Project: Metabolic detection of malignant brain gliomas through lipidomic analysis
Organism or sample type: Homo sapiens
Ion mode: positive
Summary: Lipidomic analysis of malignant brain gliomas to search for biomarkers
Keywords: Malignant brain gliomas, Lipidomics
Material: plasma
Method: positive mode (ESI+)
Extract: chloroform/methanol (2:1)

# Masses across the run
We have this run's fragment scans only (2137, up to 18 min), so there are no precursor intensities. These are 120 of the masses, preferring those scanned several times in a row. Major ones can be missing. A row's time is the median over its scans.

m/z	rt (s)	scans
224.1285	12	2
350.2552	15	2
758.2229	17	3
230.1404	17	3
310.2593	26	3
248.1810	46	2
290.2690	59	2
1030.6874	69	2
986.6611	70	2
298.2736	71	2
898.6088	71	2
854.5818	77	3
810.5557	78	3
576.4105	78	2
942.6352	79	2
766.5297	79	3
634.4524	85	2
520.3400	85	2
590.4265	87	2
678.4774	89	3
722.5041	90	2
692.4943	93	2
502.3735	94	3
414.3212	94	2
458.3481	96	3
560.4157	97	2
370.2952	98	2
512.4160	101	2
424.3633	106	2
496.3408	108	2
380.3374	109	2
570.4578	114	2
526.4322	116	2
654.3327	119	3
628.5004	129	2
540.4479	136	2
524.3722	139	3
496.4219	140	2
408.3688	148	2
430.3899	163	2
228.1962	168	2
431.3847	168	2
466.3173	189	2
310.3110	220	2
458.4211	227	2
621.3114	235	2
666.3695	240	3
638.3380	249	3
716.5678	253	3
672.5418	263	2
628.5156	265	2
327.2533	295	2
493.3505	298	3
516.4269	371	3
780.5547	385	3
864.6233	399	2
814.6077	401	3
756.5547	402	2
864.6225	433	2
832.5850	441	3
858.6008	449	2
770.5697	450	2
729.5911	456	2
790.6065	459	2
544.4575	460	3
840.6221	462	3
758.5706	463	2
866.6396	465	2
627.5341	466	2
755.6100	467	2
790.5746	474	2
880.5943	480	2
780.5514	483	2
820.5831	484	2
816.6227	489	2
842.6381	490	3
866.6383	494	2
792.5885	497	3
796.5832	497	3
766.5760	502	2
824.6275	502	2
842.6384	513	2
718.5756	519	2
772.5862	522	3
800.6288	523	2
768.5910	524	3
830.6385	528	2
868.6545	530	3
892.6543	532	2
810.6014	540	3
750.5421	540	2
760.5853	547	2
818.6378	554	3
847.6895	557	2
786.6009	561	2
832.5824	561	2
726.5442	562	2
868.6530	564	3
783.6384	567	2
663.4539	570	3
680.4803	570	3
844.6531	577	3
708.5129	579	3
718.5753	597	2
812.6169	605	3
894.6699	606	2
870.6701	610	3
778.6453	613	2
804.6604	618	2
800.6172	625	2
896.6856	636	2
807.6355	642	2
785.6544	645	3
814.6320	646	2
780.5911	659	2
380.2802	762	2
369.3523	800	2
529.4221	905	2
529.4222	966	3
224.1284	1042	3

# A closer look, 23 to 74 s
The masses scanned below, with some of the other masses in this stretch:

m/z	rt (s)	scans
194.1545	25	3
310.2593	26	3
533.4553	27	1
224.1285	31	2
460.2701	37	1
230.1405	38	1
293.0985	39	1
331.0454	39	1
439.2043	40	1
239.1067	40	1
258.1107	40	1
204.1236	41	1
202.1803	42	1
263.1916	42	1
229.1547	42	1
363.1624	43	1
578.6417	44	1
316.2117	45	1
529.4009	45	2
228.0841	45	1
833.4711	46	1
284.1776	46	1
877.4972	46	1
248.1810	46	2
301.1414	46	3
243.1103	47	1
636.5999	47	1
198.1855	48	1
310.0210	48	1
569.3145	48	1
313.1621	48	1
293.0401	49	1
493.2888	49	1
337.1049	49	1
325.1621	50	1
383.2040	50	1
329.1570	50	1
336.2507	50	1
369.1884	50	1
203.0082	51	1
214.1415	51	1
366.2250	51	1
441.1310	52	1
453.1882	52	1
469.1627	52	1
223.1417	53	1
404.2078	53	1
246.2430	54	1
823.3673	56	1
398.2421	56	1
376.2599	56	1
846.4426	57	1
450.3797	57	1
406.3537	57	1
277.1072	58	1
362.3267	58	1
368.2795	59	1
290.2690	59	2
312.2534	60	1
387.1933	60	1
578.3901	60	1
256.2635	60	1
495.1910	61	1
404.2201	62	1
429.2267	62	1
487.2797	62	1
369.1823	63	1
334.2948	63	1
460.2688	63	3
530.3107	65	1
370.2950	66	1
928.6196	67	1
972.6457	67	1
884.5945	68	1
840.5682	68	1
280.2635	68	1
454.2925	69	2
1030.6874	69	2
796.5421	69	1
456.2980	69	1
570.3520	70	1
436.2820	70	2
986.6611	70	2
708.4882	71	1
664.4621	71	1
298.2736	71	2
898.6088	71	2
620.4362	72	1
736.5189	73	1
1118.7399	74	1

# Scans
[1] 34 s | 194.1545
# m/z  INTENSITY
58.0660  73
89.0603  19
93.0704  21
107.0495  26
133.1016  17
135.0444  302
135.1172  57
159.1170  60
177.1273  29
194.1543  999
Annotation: C12H20NO+; most likely C12H19NO as [M+H]+. No structure assigned.

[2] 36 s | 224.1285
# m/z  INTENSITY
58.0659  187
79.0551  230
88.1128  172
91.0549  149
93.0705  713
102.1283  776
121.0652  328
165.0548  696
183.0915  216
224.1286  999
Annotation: Composition C12H18NO3+; not identified further.
Fragment ions:
  224.1286: C12H18NO3+ precursor
  165.0548: C9H9O3+ (loss of C3H9N)
  121.0652: C8H9O+ (loss of C4H9NO2)
  93.0705: C7H9+ (loss of C5H9NO3)
  91.0549: C7H7+ (loss of C5H11NO3)
  88.1128: C5H14N+ (loss of C7H4O3)
  79.0551: C6H7+ (loss of C6H11NO3)
  58.0659: C3H8N+ (loss of C9H10O3)

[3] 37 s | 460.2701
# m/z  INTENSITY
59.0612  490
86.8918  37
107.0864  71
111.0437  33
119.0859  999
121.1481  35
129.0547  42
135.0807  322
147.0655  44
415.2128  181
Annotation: Mass differences fit C2H7N to 415.2128. Small ions: 119.0859 C9H11+, 107.0864 C8H11+, 59.0612 C2H7N2+.

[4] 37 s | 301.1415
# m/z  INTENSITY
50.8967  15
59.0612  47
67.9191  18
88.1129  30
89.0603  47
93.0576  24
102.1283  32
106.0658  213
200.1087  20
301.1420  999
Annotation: Composition C16H22NaO4+; not identified further. Another ion of the same compound would help confirm this.

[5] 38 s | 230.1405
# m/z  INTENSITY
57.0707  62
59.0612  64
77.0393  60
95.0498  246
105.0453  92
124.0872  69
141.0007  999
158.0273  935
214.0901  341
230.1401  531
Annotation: Ion formula probably C12H16N5+. The call may need more than this one scan. Some main peaks are unassigned, so the spectrum may be mixed.

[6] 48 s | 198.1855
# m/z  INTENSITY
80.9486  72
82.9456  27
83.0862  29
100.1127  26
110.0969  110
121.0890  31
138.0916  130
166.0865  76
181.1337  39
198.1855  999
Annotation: Ion formula probably C12H24NO+.

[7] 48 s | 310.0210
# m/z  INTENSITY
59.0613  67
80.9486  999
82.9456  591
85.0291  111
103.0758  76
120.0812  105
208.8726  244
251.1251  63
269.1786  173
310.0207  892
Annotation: Small ions: 103.0758 C5H11O2+, 85.0291 C4H5O2+, 59.0613 C2H7N2+.

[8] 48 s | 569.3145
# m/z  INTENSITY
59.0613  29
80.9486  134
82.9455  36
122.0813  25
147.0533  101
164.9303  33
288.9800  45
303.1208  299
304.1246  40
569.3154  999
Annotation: Ion formula probably C24H50NaO13+. Another ion of the same compound would help confirm this.

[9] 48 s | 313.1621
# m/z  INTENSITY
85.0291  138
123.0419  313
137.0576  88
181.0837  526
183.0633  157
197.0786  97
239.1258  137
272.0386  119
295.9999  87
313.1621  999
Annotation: Small ions: 85.0291 C4H5O2+.

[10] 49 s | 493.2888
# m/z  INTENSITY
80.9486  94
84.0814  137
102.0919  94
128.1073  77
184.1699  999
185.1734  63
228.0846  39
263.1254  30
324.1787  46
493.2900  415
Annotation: Small ions: 102.0919 C5H12NO+, 84.0814 C5H10N+.

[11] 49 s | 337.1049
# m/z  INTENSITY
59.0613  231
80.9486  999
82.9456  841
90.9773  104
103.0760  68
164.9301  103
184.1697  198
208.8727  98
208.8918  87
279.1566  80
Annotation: Ion formula probably C18H18NaO5+. The call may need more than this one scan.

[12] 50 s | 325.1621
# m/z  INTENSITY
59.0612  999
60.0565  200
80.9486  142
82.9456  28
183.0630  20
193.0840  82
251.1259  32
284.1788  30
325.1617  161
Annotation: Formula candidates: C13H21N6O4+ 0.19. Small ions: 59.0612 C2H7N2+.

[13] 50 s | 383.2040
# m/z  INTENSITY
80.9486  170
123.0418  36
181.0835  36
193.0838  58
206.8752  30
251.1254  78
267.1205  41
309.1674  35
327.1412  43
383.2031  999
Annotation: Mass differences fit C4H8 to 327.1412.

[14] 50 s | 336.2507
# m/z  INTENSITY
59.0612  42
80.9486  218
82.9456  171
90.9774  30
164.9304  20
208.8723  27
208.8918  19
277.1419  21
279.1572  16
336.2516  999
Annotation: Small ions: 59.0612 C2H7N2+.

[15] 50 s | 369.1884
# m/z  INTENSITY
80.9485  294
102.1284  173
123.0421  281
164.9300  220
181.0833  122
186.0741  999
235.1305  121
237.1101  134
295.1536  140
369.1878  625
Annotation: Small ions: 102.1284 C6H16N+.

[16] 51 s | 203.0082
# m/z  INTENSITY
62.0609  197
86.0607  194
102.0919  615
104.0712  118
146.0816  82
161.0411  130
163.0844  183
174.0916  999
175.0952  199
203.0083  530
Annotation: No annotation.

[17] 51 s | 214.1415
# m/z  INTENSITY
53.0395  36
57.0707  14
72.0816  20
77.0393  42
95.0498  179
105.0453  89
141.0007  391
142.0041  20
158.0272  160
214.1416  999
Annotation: Composition C9H21NNaO3+; not identified further. Another ion of the same compound would help confirm this.

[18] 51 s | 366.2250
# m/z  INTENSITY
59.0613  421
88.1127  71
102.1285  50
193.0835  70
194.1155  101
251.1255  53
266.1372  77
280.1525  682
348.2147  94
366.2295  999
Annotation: Formula candidates: C16H28N7O3+ 0.51. Top candidate: [M+H]+ of C16H27N7O3. If C16H28N7O3+: fragment formulas: 348.2147 C16H26N7O2+, 280.1525 C11H18N7O2+, 266.1372 C10H16N7O2+, 251.1255 C10H15N6O2+, 194.1155 C7H12N7+, 193.0835 C7H9N6O+, 102.1285 C6H16N+, 88.1127 C5H14N+, 59.0613 C2H7N2+. Mass differences fit H2O to 348.2147.

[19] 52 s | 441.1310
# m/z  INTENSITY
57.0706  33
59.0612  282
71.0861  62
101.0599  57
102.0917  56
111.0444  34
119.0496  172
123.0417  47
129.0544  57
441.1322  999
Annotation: Small ions: 102.0917 C5H12NO+, 71.0861 C5H11+, 59.0612 C2H7N2+, 57.0706 C4H9+.

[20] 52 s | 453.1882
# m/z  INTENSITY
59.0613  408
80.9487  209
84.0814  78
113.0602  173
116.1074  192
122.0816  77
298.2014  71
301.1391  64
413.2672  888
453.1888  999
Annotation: Small ions: 122.0816 C4H12NO3+, 116.1074 C6H14NO+, 113.0602 C6H9O2+, 84.0814 C5H10N+, 59.0613 C2H7N2+.

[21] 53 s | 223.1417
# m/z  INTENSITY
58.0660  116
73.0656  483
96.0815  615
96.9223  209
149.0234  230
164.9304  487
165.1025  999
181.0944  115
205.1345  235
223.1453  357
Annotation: Mass differences fit C3H6 to 181.0944. Small ions: 96.0815 C6H10N+, 73.0656 C4H9O+, 58.0660 C3H8N+.

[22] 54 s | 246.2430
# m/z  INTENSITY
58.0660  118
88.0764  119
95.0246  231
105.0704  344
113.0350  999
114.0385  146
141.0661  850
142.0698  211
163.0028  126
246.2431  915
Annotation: Composition C14H32NO2+; not identified further. Some main peaks are unassigned, so the spectrum may be mixed.

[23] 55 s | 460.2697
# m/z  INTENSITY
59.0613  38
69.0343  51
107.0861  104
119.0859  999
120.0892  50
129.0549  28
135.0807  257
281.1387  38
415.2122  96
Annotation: Small ions: 119.0859 C9H11+, 107.0861 C8H11+, 69.0343 C4H5O+.

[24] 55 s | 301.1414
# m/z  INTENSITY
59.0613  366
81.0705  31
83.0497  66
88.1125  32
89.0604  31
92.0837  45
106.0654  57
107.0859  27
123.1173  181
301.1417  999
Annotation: Formula candidates: C14H17N6O2+ 0.47. Small ions: 123.1173 C9H15+, 107.0859 C8H11+, 106.0654 C7H8N+, 89.0604 C4H9O2+, 88.1125 C5H14N+, 83.0497 C5H7O+, 81.0705 C6H9+, 59.0613 C2H7N2+.

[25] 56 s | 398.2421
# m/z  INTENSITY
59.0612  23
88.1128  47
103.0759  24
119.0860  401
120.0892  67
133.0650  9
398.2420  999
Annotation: C21H33N3NaO3+; most likely C21H33N3O3 as [M+Na]+. No structure assigned. Another ion of the same compound would help confirm this.
Fragment ions:
  398.2420: C21H33N3NaO3+ precursor
  119.0860: C9H11+
  103.0759: C5H11O2+
  88.1128: C5H14N+
  59.0612: C2H7N2+

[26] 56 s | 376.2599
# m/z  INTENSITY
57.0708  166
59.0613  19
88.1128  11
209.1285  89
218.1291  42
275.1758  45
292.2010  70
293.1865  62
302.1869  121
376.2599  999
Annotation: Elutes with scan 25, and the two masses fit one molecule, C21H33N3O3, as [M+Na]+ there and [M+H]+ here. [M+H]+ of C21H33N3O3, probably CC(C)(C)C(=O)Nc1cc(NC(=O)C(C)(C)C)cc(NC(=O)C(C)(C)C)c1.
Possible structures for C21H33N3O3 [M+H]+ (probability):
  73% CC(C)(C)C(=O)Nc1cc(NC(=O)C(C)(C)C)cc(NC(=O)C(C)(C)C)c1
  27% other
Fragment ions:
  376.2599: C21H34N3O3+ precursor
  302.1869: C17H24N3O2+ (loss of C4H10O)
  293.1865: C16H25N2O3+ (loss of C5H9N)
  275.1758: C16H23N2O2+ from *c1cc(NC(=O)C(C)(C)C)cc(NC(=O)C(C)(C)C)c1
  218.1291: C12H16N3O+ (loss of C9H18O2)
  209.1285: C11H17N2O2+ (loss of C10H17NO)
  88.1128: C5H14N+
  59.0613: C2H7N2+
  57.0708: C4H9+ from *C(C)(C)C

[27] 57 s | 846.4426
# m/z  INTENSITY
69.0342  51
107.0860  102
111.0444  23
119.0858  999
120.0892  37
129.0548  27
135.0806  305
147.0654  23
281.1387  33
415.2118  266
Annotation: Ion formula probably C48H64NO12+. Another ion of the same compound would help confirm this.
Fragment ions:
  415.2118: C24H31O6+
  135.0806: C9H11O+
  119.0858: C9H11+
  107.0860: C8H11+
  69.0342: C4H5O+

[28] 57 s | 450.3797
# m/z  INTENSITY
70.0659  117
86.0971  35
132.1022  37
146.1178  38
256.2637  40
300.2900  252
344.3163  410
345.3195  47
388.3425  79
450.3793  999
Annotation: [M+H]+ of C24H51NO6; a weak lead is CCCCCCCCCCCCN(CCOCCOCCO)CCOCCOCCO or something close to it.
Possible structures for C24H51NO6 [M+H]+ (probability):
  40% CCCCCCCCCCCCN(CCOCCOCCO)CCOCCOCCO
  4% CCCCCCCCCCCCN(CCOCCO)CCOCCOCCOCCO (in silico)
  56% other
Fragment ions:
  450.3793: C24H52NO6+ precursor
  388.3425: C22H46NO4+ (loss of C2H6O2)
  344.3163: C20H42NO3+ (loss of C4H10O3)
  300.2900: C18H38NO2+ (loss of C6H14O4)
  256.2637: C16H34NO+ (loss of C8H18O5)
  146.1178: C7H16NO2+
  132.1022: C6H14NO2+
  86.0971: C5H12N+
  70.0659: C4H8N+

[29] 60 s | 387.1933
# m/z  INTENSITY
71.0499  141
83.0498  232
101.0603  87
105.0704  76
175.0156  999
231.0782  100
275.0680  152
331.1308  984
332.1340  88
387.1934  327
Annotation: Ion formula probably C21H27N2O5+.
Fragment ions:
  387.1934: C21H27N2O5+ precursor
  331.1308: C17H19N2O5+ (loss of C4H8)
  275.0680: C13H11N2O5+ (loss of C8H16)
  231.0782: C12H11N2O3+ (loss of C9H16O2)
  105.0704: C8H9+
  101.0603: C5H9O2+
  83.0498: C5H7O+
  71.0499: C4H7O+

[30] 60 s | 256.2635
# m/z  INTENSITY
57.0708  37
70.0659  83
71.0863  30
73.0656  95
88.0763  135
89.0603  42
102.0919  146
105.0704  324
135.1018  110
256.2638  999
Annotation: Composition C16H34NO+; not identified further.
Fragment ions:
  256.2638: C16H34NO+ precursor
  102.0919: C5H12NO+ (loss of C11H22)
  88.0763: C4H10NO+ (loss of C12H24)
  73.0656: C4H9O+ (loss of C12H25N)
  71.0863: C5H11+ (loss of C11H23NO)
  70.0659: C4H8N+ (loss of C12H26O)
  57.0708: C4H9+ (loss of C12H25NO)

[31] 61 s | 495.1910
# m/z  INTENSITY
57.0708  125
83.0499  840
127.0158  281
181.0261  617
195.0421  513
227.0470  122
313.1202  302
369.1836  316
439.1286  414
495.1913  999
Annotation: Formula candidates: C21H37O9P2+ 0.84. Top candidate: [M+H]+ of C21H36O9P2. If C21H37O9P2+: assigned ions: 439.1286 C17H29O9P2+, 369.1836 C19H30O5P+, 313.1202 C15H22O5P+, 227.0470 C10H12O4P+, 195.0421 C6H12O5P+, 181.0261 C5H10O5P+, 127.0158 C2H8O4P+, 83.0499 C5H7O+, 57.0708 C4H9+. Mass differences fit C4H8 to 439.1286.

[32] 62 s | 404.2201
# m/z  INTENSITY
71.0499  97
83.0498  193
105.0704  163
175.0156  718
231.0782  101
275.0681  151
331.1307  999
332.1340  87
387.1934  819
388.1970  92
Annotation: Likely metal adduct ion.

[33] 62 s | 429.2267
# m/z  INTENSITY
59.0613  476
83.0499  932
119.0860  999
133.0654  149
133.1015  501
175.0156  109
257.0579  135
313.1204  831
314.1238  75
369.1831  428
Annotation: C25H33O6+; most likely C25H32O6 as [M+H]+. No structure assigned.
Possible structures for C25H32O6 [M+H]+ (probability):
  10% Cc1ccc(C2OC3COC(c4ccc(C(C)C)cc4)OC3C(C(O)CO)O2)cc1C
  90% other
Fragment ions:
  133.1015: C10H13+
  133.0654: C9H9O+
  119.0860: C9H11+
  83.0499: C5H7O+

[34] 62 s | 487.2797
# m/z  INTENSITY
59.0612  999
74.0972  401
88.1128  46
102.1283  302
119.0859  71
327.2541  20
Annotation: Formula candidates: C27H39N2O6+ 0.22. Small ions: 119.0859 C9H11+, 102.1283 C6H16N+, 74.0972 C4H12N+, 59.0612 C2H7N2+.

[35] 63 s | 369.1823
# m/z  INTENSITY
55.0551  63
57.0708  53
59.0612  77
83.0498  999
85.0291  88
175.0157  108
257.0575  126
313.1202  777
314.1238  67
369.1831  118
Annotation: Ion formula probably C21H25N2O4+. Another ion of the same compound would help confirm this.
Fragment ions:
  369.1831: C21H25N2O4+ precursor
  313.1202: C17H17N2O4+ (loss of C4H8)
  257.0575: C13H9N2O4+ (loss of C8H16)
  85.0291: C4H5O2+
  83.0498: C5H7O+
  59.0612: C2H7N2+
  57.0708: C4H9+
  55.0551: C4H7+

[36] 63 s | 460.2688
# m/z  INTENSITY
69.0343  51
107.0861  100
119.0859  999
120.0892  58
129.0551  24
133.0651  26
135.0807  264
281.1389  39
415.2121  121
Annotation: Formula candidates: C26H38NO6+ 0.45. Mass differences fit C2H7N to 415.2121. Small ions: 119.0859 C9H11+, 107.0861 C8H11+, 69.0343 C4H5O+.

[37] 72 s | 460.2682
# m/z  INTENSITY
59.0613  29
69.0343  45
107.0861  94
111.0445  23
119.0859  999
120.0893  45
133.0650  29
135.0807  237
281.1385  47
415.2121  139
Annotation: Mass differences fit C2H7N to 415.2121. Small ions: 119.0859 C9H11+, 107.0861 C8H11+.

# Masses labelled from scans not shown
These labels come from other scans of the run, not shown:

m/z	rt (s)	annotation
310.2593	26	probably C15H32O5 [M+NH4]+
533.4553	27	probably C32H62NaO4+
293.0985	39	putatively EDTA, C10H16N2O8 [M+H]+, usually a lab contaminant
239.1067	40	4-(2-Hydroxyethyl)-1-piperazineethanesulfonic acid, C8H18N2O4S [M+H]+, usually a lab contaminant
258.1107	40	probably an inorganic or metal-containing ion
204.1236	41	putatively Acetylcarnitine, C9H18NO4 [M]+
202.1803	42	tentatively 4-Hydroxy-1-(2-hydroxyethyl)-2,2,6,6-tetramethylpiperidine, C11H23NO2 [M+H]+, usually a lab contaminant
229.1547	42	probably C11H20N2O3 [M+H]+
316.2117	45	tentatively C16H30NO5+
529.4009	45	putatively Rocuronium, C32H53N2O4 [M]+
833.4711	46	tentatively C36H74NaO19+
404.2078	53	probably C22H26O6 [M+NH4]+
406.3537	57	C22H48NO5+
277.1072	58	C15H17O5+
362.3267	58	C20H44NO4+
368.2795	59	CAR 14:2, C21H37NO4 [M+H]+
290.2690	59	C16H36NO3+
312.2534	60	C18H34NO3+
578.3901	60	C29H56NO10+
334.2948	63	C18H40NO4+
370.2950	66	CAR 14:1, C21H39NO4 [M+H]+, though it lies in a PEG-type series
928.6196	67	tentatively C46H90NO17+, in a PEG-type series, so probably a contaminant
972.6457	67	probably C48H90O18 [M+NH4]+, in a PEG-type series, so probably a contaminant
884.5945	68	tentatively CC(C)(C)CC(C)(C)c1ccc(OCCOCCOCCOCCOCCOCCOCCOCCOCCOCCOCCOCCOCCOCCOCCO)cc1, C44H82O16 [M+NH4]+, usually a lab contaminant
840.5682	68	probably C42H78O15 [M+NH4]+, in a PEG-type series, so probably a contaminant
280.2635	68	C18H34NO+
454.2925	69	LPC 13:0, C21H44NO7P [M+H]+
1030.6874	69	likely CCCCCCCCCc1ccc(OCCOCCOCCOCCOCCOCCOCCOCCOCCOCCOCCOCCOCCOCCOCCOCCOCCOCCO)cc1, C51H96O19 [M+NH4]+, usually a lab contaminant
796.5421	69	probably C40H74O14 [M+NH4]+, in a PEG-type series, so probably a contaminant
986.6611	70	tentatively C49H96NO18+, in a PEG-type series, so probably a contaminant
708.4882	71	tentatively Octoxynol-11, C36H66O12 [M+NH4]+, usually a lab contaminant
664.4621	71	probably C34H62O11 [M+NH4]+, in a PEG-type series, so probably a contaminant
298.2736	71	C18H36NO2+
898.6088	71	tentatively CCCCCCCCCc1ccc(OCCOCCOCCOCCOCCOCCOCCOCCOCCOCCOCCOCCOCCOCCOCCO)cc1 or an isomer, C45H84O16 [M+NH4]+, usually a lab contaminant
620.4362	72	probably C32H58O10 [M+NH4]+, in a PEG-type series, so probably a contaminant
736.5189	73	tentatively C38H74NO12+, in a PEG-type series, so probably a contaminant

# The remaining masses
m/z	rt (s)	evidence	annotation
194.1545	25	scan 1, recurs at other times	probably C12H19NO [M+H]+ (perhaps background, or a peak's tail)
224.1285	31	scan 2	C12H18NO3+
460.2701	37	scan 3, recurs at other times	not assigned (perhaps background, or a peak's tail)
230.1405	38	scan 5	tentatively C12H16N5+ (the spectrum may be mixed)
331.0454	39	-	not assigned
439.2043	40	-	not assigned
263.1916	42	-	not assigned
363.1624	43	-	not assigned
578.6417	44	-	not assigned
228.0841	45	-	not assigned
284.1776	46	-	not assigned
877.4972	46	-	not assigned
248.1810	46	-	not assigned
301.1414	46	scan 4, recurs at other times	probably C16H22NaO4+ (perhaps background, or a peak's tail)
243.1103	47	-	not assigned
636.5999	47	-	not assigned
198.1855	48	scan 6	tentatively C12H24NO+
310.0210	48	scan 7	not assigned
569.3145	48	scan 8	tentatively C24H50NaO13+
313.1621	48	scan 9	not assigned
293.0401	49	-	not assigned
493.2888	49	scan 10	not assigned
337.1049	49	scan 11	tentatively C18H18NaO5+
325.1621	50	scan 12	not assigned
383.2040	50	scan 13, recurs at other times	not assigned (perhaps background, or a peak's tail)
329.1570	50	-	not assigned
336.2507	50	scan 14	not assigned
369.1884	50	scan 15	not assigned
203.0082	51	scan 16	not assigned
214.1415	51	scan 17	probably C9H21NNaO3+
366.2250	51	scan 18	not assigned
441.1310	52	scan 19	not assigned
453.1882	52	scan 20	not assigned
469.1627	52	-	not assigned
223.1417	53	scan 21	not assigned
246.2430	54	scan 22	probably C14H32NO2+ (the spectrum may be mixed)
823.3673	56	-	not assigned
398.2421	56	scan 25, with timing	probably [M+Na]+ of the molecule that gives 376.2599 (C21H33N3O3), usually a lab contaminant
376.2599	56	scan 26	likely CC(C)(C)C(=O)Nc1cc(NC(=O)C(C)(C)C)cc(NC(=O)C(C)(C)C)c1, C21H33N3O3 [M+H]+, usually a lab contaminant
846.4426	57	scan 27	tentatively C48H64NO12+
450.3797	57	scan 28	tentatively CCCCCCCCCCCCN(CCOCCOCCO)CCOCCOCCO or an isomer, C24H51NO6 [M+H]+, usually a lab contaminant
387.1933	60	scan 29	tentatively C21H27N2O5+
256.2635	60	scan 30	C16H34NO+
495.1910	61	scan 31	not assigned
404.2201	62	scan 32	probably a metal adduct ion
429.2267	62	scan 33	probably C25H32O6 [M+H]+
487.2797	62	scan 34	not assigned
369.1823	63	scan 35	tentatively C21H25N2O4+
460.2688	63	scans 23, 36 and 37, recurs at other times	not assigned (perhaps background, or a peak's tail)
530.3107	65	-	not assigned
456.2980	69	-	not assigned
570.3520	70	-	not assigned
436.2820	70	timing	probably [M+H-H2O]+ of the molecule that gives 454.2925 (LPC 13:0)
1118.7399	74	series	probably an ethoxylated polymer, in a series with steps of C2H4O

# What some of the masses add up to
- At 56 s, 2 masses probably come from one molecule, likely CC(C)(C)C(=O)Nc1cc(NC(=O)C(C)(C)C)cc(NC(=O)C(C)(C)C)c1 (C21H33N3O3), usually a lab contaminant: 376.2599 [M+H]+ and 398.2421 [M+Na]+.
- At 69 s, 2 masses probably come from one molecule, LPC 13:0 (C21H44NO7P): 454.2925 [M+H]+ and 436.2820 [M+H-H2O]+.